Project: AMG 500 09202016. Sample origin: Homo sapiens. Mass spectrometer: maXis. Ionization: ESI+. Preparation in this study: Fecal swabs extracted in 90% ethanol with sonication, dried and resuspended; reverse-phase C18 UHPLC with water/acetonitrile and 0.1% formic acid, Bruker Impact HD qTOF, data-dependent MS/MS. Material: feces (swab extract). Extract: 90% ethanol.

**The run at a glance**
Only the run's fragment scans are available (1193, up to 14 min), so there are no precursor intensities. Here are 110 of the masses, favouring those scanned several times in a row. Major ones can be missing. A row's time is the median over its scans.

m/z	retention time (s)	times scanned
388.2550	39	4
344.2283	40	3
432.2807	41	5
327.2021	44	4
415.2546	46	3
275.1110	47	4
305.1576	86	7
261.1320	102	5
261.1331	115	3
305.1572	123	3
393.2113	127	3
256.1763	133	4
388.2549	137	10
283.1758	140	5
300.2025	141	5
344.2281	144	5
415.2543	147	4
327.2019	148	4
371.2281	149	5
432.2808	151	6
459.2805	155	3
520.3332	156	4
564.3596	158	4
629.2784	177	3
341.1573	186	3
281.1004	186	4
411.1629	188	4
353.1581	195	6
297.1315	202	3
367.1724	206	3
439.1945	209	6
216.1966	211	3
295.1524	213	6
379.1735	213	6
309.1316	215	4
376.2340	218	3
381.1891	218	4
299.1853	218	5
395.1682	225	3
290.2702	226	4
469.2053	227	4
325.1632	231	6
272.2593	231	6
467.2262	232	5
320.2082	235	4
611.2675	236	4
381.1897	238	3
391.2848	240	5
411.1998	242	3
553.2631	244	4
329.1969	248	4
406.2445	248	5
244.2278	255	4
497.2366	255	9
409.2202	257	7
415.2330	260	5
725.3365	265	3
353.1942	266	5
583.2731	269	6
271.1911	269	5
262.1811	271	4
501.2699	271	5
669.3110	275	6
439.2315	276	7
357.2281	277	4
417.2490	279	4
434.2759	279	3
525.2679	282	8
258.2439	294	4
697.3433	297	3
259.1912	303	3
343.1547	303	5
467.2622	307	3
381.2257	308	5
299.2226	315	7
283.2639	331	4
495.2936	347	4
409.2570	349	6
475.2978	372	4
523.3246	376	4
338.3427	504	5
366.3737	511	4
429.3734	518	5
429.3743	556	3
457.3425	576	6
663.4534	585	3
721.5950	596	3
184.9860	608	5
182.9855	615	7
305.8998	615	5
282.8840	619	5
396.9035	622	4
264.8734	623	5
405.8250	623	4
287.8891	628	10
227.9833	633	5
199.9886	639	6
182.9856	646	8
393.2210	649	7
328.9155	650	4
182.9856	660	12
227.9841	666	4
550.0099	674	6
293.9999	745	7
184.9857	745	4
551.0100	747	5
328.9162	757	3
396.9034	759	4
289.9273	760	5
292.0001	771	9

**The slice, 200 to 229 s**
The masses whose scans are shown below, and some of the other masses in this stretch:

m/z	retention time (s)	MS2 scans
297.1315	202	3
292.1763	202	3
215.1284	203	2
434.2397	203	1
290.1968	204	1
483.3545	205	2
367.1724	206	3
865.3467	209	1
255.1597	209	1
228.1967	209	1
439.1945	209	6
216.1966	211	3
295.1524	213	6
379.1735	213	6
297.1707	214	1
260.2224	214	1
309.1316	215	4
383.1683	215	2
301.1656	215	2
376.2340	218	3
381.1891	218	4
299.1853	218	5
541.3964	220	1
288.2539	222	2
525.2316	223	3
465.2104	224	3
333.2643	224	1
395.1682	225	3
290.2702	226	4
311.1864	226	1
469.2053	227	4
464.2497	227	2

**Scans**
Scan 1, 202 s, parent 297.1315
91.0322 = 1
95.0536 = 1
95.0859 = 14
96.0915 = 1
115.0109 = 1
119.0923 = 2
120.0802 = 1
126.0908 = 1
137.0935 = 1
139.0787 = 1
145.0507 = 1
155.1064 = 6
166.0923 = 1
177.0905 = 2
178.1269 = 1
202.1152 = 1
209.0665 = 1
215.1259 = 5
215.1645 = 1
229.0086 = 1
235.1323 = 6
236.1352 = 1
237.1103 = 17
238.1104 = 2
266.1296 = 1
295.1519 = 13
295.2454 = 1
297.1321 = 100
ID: C13H22NaO6+; most likely C13H22O6 as [M+Na]+. No structure assigned. Likely class: Carboxylic acids and derivatives.
Candidates for C13H22O6 [M+Na]+, with the chance of each:
  2,2-bis(acetyloxymethyl)pentyl acetate, CCCC(COC(C)=O)(COC(C)=O)COC(C)=O: 24%
  CCCCC(OC(C)=O)C(COC(C)=O)OC(C)=O (in silico): 4%
  4,7-diacetyloxyheptyl acetate, CC(=O)OCCCC(CCCOC(C)=O)OC(C)=O: 4%
  (3,5-diacetyloxy-2,4-dimethylpentyl) acetate, CC(=O)OCC(C)C(OC(C)=O)C(C)COC(C)=O: 3%
  something else: 65%
Fragment ions:
  297.1321 C13H22NaO6+ (precursor)
  237.1103 C11H18NaO4+ (C2H4O2 lost)
  235.1323 C12H20NaO3+ (CH2O3 lost)
  215.1259 C9H20NaO4+ (C4H2O2 lost)
  177.0905 C11H13O2+
  155.1064 C9H15O2+
  145.0507 C6H9O4+
  137.0935 C7H14NaO+
  95.0859 C7H11+

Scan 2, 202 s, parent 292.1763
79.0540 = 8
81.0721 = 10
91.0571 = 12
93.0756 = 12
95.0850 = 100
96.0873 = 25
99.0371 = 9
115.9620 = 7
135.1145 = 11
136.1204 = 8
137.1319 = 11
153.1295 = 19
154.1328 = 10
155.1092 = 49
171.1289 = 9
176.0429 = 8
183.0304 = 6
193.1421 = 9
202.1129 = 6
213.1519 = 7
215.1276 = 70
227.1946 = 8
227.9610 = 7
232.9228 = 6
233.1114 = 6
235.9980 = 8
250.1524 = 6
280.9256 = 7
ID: Comes out with scan 1, and the two masses fit one molecule, C13H22O6, as [M+Na]+ there and [M+NH4]+ here. The ion is then C13H26NO6+.
Fragment ions:
  215.1276 C11H19O4+ (C2H7NO2 lost)
  137.1319 C10H17+
  95.0850 C7H11+
  79.0540 C6H7+

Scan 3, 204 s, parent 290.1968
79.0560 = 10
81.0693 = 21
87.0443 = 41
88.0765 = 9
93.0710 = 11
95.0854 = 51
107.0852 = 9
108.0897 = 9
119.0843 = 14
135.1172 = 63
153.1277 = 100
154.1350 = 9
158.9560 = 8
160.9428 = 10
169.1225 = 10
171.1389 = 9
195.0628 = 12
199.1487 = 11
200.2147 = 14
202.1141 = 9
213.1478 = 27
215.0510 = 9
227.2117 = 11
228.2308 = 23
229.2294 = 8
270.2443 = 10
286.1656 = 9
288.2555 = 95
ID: Tentative composition C14H28NO5+.
Fragment ions:
  213.1478 C12H21O3+ (C2H7NO2 lost)
  171.1389 C10H19O2+
  169.1225 C10H17O2+
  153.1277 C10H17O+
  135.1172 C10H15+
  107.0852 C8H11+
  95.0854 C7H11+
  93.0710 C7H9+
  88.0765 C4H10NO+
  87.0443 C4H7O2+
  81.0693 C6H9+

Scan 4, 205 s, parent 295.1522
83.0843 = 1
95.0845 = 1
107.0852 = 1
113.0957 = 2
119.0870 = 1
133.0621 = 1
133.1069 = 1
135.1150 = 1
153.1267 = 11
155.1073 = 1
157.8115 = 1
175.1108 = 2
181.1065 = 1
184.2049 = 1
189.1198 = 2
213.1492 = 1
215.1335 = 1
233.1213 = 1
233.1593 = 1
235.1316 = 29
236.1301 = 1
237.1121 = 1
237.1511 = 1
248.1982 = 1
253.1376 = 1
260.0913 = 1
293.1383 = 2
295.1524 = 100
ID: C14H24NaO5+; most likely C14H24O5 as [M+Na]+. No structure assigned.
Candidates for C14H24O5 [M+Na]+, with the chance of each:
  CC(=O)OC1CC(C(C)(C)O)C(OC(C)=O)CC1C: 32%
  CC(=O)OCC(C)C1OCC(OC(C)=O)C(C)C1C: 5%
  CCC1(C(C)C)OC(OC(C)=O)C(OC(C)=O)C1C: 5%
  [(3R,4S)-2-acetyloxy-4,5,5-triethyloxolan-3-yl] acetate, CCC1C(OC(C)=O)C(OC(C)=O)OC1(CC)CC: 4%
  something else: 54%
Fragment ions:
  295.1524 C14H24NaO5+ (precursor)
  235.1316 C12H20NaO3+ (C2H4O2 lost)
  213.1492 C12H21O3+ (C2H3NaO2 lost)
  175.1108 C12H15O+
  153.1267 C10H17O+
  133.0621 C7H10NaO+
  113.0957 C7H13O+

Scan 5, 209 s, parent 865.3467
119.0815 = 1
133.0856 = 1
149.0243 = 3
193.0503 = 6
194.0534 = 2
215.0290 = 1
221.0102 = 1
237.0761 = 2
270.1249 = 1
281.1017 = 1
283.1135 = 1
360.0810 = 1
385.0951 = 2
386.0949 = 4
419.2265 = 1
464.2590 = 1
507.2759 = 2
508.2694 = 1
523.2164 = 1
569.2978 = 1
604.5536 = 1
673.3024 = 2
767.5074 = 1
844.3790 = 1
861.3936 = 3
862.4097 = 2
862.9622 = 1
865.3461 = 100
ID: Fragments with one fitting formula: 119.0815 C4H11N2O2+.

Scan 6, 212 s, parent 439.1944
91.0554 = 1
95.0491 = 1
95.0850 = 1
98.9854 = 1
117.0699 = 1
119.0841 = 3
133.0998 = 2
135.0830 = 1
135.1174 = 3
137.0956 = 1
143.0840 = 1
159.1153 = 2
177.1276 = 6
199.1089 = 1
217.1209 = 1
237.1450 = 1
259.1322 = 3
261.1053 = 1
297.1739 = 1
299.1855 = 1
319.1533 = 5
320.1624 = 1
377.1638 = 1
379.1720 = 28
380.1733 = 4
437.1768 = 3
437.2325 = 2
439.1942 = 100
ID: C20H32NaO9+; most likely C20H32O9 as [M+Na]+. No structure assigned. Likely class: Carboxylic acids and derivatives.
Candidates for C20H32O9 [M+Na]+, with the chance of each:
  CCCCC(OC(C)=O)C(OC(C)=O)C(OC(C)=O)C(CCCC=O)OC(C)=O: 8%
  CC(=O)OC(C)CC(CC(CC1CC(OC(C)=O)CCO1)OC(C)=O)OC(C)=O: 7%
  something else: 85%
Fragment ions:
  439.1942 C20H32NaO9+ (precursor)
  379.1720 C18H28NaO7+ (C2H4O2 lost)
  259.1322 C14H20NaO3+
  199.1089 C12H16NaO+
  177.1276 C12H17O+
  135.1174 C10H15+
  95.0491 C6H7O+

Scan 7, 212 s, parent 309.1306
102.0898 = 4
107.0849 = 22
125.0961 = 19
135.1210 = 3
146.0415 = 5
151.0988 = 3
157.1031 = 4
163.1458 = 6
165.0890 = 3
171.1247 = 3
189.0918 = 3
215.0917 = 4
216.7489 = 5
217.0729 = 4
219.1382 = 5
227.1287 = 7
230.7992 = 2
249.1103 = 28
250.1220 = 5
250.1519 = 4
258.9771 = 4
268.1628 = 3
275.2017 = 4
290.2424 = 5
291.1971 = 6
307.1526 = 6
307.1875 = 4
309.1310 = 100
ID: Ion formula C14H22NaO6+; adduct and structure open.
Fragment ions:
  309.1310 C14H22NaO6+ (precursor)
  249.1103 C12H18NaO4+ (C2H4O2 lost)
  227.1287 C12H19O4+ (C2H3NaO2 lost)
  215.0917 C10H15O5+ (C4H7NaO lost)
  189.0918 C12H13O2+
  165.0890 C8H14NaO2+
  125.0961 C8H13O+
  107.0849 C8H11+

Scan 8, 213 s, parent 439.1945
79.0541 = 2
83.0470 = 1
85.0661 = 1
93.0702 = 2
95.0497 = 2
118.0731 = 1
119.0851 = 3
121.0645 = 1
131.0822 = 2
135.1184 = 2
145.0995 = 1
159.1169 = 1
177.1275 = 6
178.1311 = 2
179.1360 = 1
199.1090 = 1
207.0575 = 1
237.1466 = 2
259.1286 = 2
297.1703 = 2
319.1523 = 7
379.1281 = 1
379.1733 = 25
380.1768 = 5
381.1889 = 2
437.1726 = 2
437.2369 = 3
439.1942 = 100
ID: C20H32NaO9+; most likely C20H32O9 as [M+Na]+. No structure assigned. Likely class: Carboxylic acids and derivatives.
Candidates for C20H32O9 [M+Na]+, with the chance of each:
  CCCCC(OC(C)=O)C(OC(C)=O)C(OC(C)=O)C(CCCC=O)OC(C)=O: 8%
  CC(=O)OC(C)CC(CC(CC1CC(OC(C)=O)CCO1)OC(C)=O)OC(C)=O: 7%
  something else: 85%
Fragment ions:
  439.1942 C20H32NaO9+ (precursor)
  379.1733 C18H28NaO7+ (C2H4O2 lost)
  297.1703 C16H25O5+
  237.1466 C12H22NaO3+
  199.1090 C12H16NaO+
  177.1275 C12H17O+
  159.1169 C12H15+
  119.0851 C9H11+
  95.0497 C6H7O+
  93.0702 C7H9+
  79.0541 C6H7+

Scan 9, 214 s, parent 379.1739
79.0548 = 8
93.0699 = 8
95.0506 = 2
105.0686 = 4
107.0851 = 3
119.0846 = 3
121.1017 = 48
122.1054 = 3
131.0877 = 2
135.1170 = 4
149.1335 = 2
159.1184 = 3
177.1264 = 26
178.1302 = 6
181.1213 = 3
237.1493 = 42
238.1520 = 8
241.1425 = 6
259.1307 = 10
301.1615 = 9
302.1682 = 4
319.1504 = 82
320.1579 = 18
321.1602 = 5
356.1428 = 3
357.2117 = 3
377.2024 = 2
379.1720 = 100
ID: C18H28NaO7+; most likely C18H28O7 as [M+Na]+. No structure assigned. Likely class: Carboxylic acids and derivatives.
Fragment ions:
  379.1720 C18H28NaO7+ (precursor)
  320.1579 C16H25NaO5+•
  319.1504 C16H24NaO5+ (C2H4O2 lost)
  259.1307 C14H20NaO3+
  237.1493 C14H21O3+
  177.1264 C12H17O+
  135.1170 C10H15+
  121.1017 C9H13+
  93.0699 C7H9+
  79.0548 C6H7+

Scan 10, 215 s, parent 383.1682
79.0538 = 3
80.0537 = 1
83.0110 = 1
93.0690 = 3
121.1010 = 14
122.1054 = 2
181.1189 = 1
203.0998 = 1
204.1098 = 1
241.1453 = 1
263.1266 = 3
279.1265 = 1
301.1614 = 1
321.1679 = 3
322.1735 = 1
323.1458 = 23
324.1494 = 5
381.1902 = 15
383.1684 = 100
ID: C17H28NaO8+; most likely C17H28O8 as [M+Na]+. No structure assigned. Likely class: Carboxylic acids and derivatives.
Fragment ions:
  383.1684 C17H28NaO8+ (precursor)
  323.1458 C15H24NaO6+ (C2H4O2 lost)
  321.1679 C16H26NaO5+ (CH2O3 lost)
  301.1614 C13H26NaO6+ (C4H2O2 lost)
  181.1189 C9H18NaO2+
  121.1010 C9H13+
  93.0690 C7H9+
  79.0538 C6H7+

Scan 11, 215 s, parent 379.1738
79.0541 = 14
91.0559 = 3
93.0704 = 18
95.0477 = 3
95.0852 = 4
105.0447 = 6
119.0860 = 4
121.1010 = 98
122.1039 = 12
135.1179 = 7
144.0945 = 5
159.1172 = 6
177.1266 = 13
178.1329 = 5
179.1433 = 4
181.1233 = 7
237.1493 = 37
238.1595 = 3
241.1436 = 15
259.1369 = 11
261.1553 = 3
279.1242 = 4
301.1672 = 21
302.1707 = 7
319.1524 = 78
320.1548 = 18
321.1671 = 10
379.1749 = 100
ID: C18H28NaO7+; most likely C18H28O7 as [M+Na]+. No structure assigned. Likely class: Carboxylic acids and derivatives.
Fragment ions:
  379.1749 C18H28NaO7+ (precursor)
  321.1671 C16H26NaO5+ (C2H2O2 lost)
  319.1524 C16H24NaO5+ (C2H4O2 lost)
  241.1436 C13H21O4+
  237.1493 C14H21O3+
  181.1233 C11H17O2+
  179.1433 C12H19O+
  177.1266 C12H17O+
  159.1172 C12H15+
  135.1179 C10H15+
  121.1010 C9H13+
  119.0860 C9H11+
  93.0704 C7H9+
  79.0541 C6H7+

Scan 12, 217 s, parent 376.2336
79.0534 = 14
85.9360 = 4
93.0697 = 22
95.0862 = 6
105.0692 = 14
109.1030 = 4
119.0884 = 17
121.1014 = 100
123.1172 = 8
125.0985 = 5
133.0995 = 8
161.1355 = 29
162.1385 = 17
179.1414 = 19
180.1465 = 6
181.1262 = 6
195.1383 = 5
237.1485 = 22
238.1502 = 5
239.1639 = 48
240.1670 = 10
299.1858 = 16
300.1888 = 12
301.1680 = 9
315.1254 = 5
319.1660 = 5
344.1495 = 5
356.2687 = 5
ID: C18H34NO7+; most likely C18H30O7 as [M+NH4]+. No structure assigned.
Fragment ions:
  299.1858 C16H27O5+ (C2H7NO2 lost)
  239.1639 C14H23O3+
  195.1383 C12H19O2+
  123.1172 C9H15+
  121.1014 C9H13+
  105.0692 C8H9+
  95.0862 C7H11+
  93.0697 C7H9+
  79.0534 C6H7+

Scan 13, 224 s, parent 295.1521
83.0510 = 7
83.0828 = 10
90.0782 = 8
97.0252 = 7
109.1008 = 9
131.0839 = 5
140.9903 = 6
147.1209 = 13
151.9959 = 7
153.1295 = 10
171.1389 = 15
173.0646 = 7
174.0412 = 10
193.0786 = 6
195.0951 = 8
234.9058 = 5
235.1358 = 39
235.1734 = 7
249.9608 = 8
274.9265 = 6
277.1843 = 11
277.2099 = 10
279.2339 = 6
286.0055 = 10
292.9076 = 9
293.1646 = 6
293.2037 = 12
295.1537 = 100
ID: Tentative composition C14H24NaO5+. A better scan would help confirm this. Much of the strong signal is not assigned to this ion.

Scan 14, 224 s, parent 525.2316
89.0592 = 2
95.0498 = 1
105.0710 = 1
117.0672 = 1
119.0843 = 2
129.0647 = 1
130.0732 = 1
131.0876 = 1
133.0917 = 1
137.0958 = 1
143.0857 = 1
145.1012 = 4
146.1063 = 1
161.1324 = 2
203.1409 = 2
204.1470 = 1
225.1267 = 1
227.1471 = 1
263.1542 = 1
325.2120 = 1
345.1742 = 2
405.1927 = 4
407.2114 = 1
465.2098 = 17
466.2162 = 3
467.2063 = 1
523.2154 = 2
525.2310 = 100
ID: C24H38NaO11+; most likely C24H38O11 as [M+Na]+. No structure assigned.
Fragment ions:
  525.2310 C24H38NaO11+ (precursor)
  466.2162 C22H35NaO9+•
  465.2098 C22H34NaO9+ (C2H4O2 lost)
  405.1927 C22H29O7+
  345.1742 C13H29O10+
  325.2120 C20H30NaO2+
  203.1409 C12H20NaO+
  161.1324 C12H17+
  145.1012 C11H13+
  143.0857 C11H11+
  137.0958 C9H13O+
  105.0710 C8H9+
  95.0498 C6H7O+
  89.0592 C4H9O2+

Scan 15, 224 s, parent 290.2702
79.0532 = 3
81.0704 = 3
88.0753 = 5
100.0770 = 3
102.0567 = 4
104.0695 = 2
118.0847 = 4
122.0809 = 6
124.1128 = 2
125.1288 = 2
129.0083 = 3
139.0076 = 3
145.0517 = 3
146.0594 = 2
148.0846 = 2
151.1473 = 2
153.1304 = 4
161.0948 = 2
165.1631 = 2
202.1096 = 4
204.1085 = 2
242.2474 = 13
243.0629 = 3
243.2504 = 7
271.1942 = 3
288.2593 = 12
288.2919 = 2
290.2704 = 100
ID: Ion formula C16H36NO3+; adduct and structure open. A better scan would help confirm this.

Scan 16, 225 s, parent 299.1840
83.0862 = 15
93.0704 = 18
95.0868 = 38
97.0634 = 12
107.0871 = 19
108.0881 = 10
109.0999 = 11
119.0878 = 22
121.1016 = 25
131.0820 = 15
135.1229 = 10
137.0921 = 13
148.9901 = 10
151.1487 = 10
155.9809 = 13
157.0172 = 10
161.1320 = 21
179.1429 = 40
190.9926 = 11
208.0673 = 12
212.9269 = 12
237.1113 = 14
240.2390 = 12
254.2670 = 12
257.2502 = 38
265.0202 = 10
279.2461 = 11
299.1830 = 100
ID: Fragments with one fitting formula: 161.1320 C12H17+, 151.1487 C11H19+, 121.1016 C9H13+, 93.0704 C7H9+, 83.0862 C6H11+.

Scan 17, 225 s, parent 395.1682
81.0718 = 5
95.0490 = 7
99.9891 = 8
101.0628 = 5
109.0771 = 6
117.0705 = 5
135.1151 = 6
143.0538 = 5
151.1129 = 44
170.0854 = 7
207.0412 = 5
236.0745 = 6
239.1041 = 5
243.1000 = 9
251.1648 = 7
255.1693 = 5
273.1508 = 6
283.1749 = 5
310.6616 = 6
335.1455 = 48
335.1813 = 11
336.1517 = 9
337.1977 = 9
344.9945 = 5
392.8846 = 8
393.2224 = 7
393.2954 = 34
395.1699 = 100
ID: Tentative composition C18H28NaO8+.
Fragment ions:
  395.1699 C18H28NaO8+ (precursor)
  335.1455 C16H24NaO6+ (C2H4O2 lost)
  251.1648 C15H23O3+
  243.1000 C13H16NaO3+
  151.1129 C10H15O+
  117.0705 C9H9+
  95.0490 C6H7O+

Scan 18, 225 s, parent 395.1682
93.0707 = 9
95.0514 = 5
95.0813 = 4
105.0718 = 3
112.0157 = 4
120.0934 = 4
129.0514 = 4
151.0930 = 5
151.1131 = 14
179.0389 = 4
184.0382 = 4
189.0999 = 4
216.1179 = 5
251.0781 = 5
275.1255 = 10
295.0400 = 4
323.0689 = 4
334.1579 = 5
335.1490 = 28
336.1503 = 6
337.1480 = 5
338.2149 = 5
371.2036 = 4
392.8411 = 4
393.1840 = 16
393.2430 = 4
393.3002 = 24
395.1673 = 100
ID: Tentative composition C18H28NaO8+.

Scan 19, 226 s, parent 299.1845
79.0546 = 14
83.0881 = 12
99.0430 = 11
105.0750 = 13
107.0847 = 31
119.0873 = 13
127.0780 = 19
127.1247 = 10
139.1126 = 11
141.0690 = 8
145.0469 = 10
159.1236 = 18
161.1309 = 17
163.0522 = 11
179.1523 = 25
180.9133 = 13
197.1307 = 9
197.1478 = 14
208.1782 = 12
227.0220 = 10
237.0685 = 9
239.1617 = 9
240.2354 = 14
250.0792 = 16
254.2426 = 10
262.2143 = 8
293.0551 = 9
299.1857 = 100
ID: Tentatively Artemether, COC1OC2OC3(C)CCC4C(C)CCC(C1C)C24OO3 (C16H26O5, [M+H]+).

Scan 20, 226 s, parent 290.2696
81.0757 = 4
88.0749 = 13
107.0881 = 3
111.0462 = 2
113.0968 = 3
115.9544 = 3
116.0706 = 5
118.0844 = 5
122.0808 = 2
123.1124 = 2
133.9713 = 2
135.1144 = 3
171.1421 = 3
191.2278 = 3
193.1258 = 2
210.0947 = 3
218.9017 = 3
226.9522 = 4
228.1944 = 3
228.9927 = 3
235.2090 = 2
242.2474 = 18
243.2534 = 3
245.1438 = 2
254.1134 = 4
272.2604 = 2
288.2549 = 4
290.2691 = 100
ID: C16H36NO3+; most likely C16H35NO3 as [M+H]+. No structure assigned.

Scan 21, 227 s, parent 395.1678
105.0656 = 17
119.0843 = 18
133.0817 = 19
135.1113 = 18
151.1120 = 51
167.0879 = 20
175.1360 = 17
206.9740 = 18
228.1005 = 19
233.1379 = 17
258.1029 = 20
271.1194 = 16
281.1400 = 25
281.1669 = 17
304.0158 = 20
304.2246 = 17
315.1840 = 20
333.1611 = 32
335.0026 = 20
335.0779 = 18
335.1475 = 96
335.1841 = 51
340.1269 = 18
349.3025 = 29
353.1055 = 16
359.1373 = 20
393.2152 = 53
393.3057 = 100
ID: Losses from the precursor: C2H4O2 to 335.1475. Fragments with one fitting formula: 105.0656 C3H9N2O2+.

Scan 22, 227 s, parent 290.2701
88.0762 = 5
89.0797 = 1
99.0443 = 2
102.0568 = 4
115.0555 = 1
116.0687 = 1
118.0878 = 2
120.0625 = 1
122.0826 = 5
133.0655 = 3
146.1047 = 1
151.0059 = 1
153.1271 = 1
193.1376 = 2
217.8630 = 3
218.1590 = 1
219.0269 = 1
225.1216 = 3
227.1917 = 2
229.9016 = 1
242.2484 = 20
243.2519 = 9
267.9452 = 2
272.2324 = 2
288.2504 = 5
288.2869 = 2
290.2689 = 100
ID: Ion formula C16H36NO3+; adduct and structure open. A better scan would help confirm this.

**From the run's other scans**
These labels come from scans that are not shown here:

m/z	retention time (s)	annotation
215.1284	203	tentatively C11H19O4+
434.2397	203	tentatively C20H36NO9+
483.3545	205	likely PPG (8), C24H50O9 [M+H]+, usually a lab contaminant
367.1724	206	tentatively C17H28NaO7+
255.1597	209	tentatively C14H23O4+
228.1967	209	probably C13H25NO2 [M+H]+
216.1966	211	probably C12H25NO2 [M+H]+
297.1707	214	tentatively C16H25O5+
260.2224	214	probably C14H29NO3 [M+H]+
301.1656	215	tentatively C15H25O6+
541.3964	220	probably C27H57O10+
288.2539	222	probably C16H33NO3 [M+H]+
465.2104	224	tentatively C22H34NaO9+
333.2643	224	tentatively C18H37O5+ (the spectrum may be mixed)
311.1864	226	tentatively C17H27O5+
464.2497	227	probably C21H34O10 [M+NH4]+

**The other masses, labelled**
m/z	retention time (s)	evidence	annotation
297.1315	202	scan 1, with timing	probably [M+Na]+ of the molecule that gives 292.1763 (C13H22O6)
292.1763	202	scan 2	probably C13H22O6 [M+NH4]+
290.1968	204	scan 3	tentatively C14H28NO5+
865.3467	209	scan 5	unknown
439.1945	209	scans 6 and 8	probably C20H32O9 [M+Na]+
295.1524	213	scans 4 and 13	probably C14H24O5 [M+Na]+
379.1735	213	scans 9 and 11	probably C18H28O7 [M+Na]+
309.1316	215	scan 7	C14H22NaO6+
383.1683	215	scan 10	probably C17H28O8 [M+Na]+
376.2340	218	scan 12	probably C18H30O7 [M+NH4]+
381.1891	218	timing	probably [M+Na]+ of the molecule that gives 376.2340 (C18H30O7)
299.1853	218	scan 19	tentatively Artemether, C16H26O5 [M+H]+
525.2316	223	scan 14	probably C24H38O11 [M+Na]+
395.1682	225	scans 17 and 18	tentatively C18H28NaO8+
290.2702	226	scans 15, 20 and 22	probably C16H35NO3 [M+H]+
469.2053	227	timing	probably [M+Na]+ of the molecule that gives 464.2497 (C21H34O10)

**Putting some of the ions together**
- At 202 s, 2 masses probably come from one molecule, C13H22O6: 292.1763 [M+NH4]+ and 297.1315 [M+Na]+.
- At 218 s, 2 masses probably come from one molecule, C18H30O7: 376.2340 [M+NH4]+ and 381.1891 [M+Na]+.
- At 227 s, 2 masses probably come from one molecule, C21H34O10: 464.2497 [M+NH4]+ and 469.2053 [M+Na]+.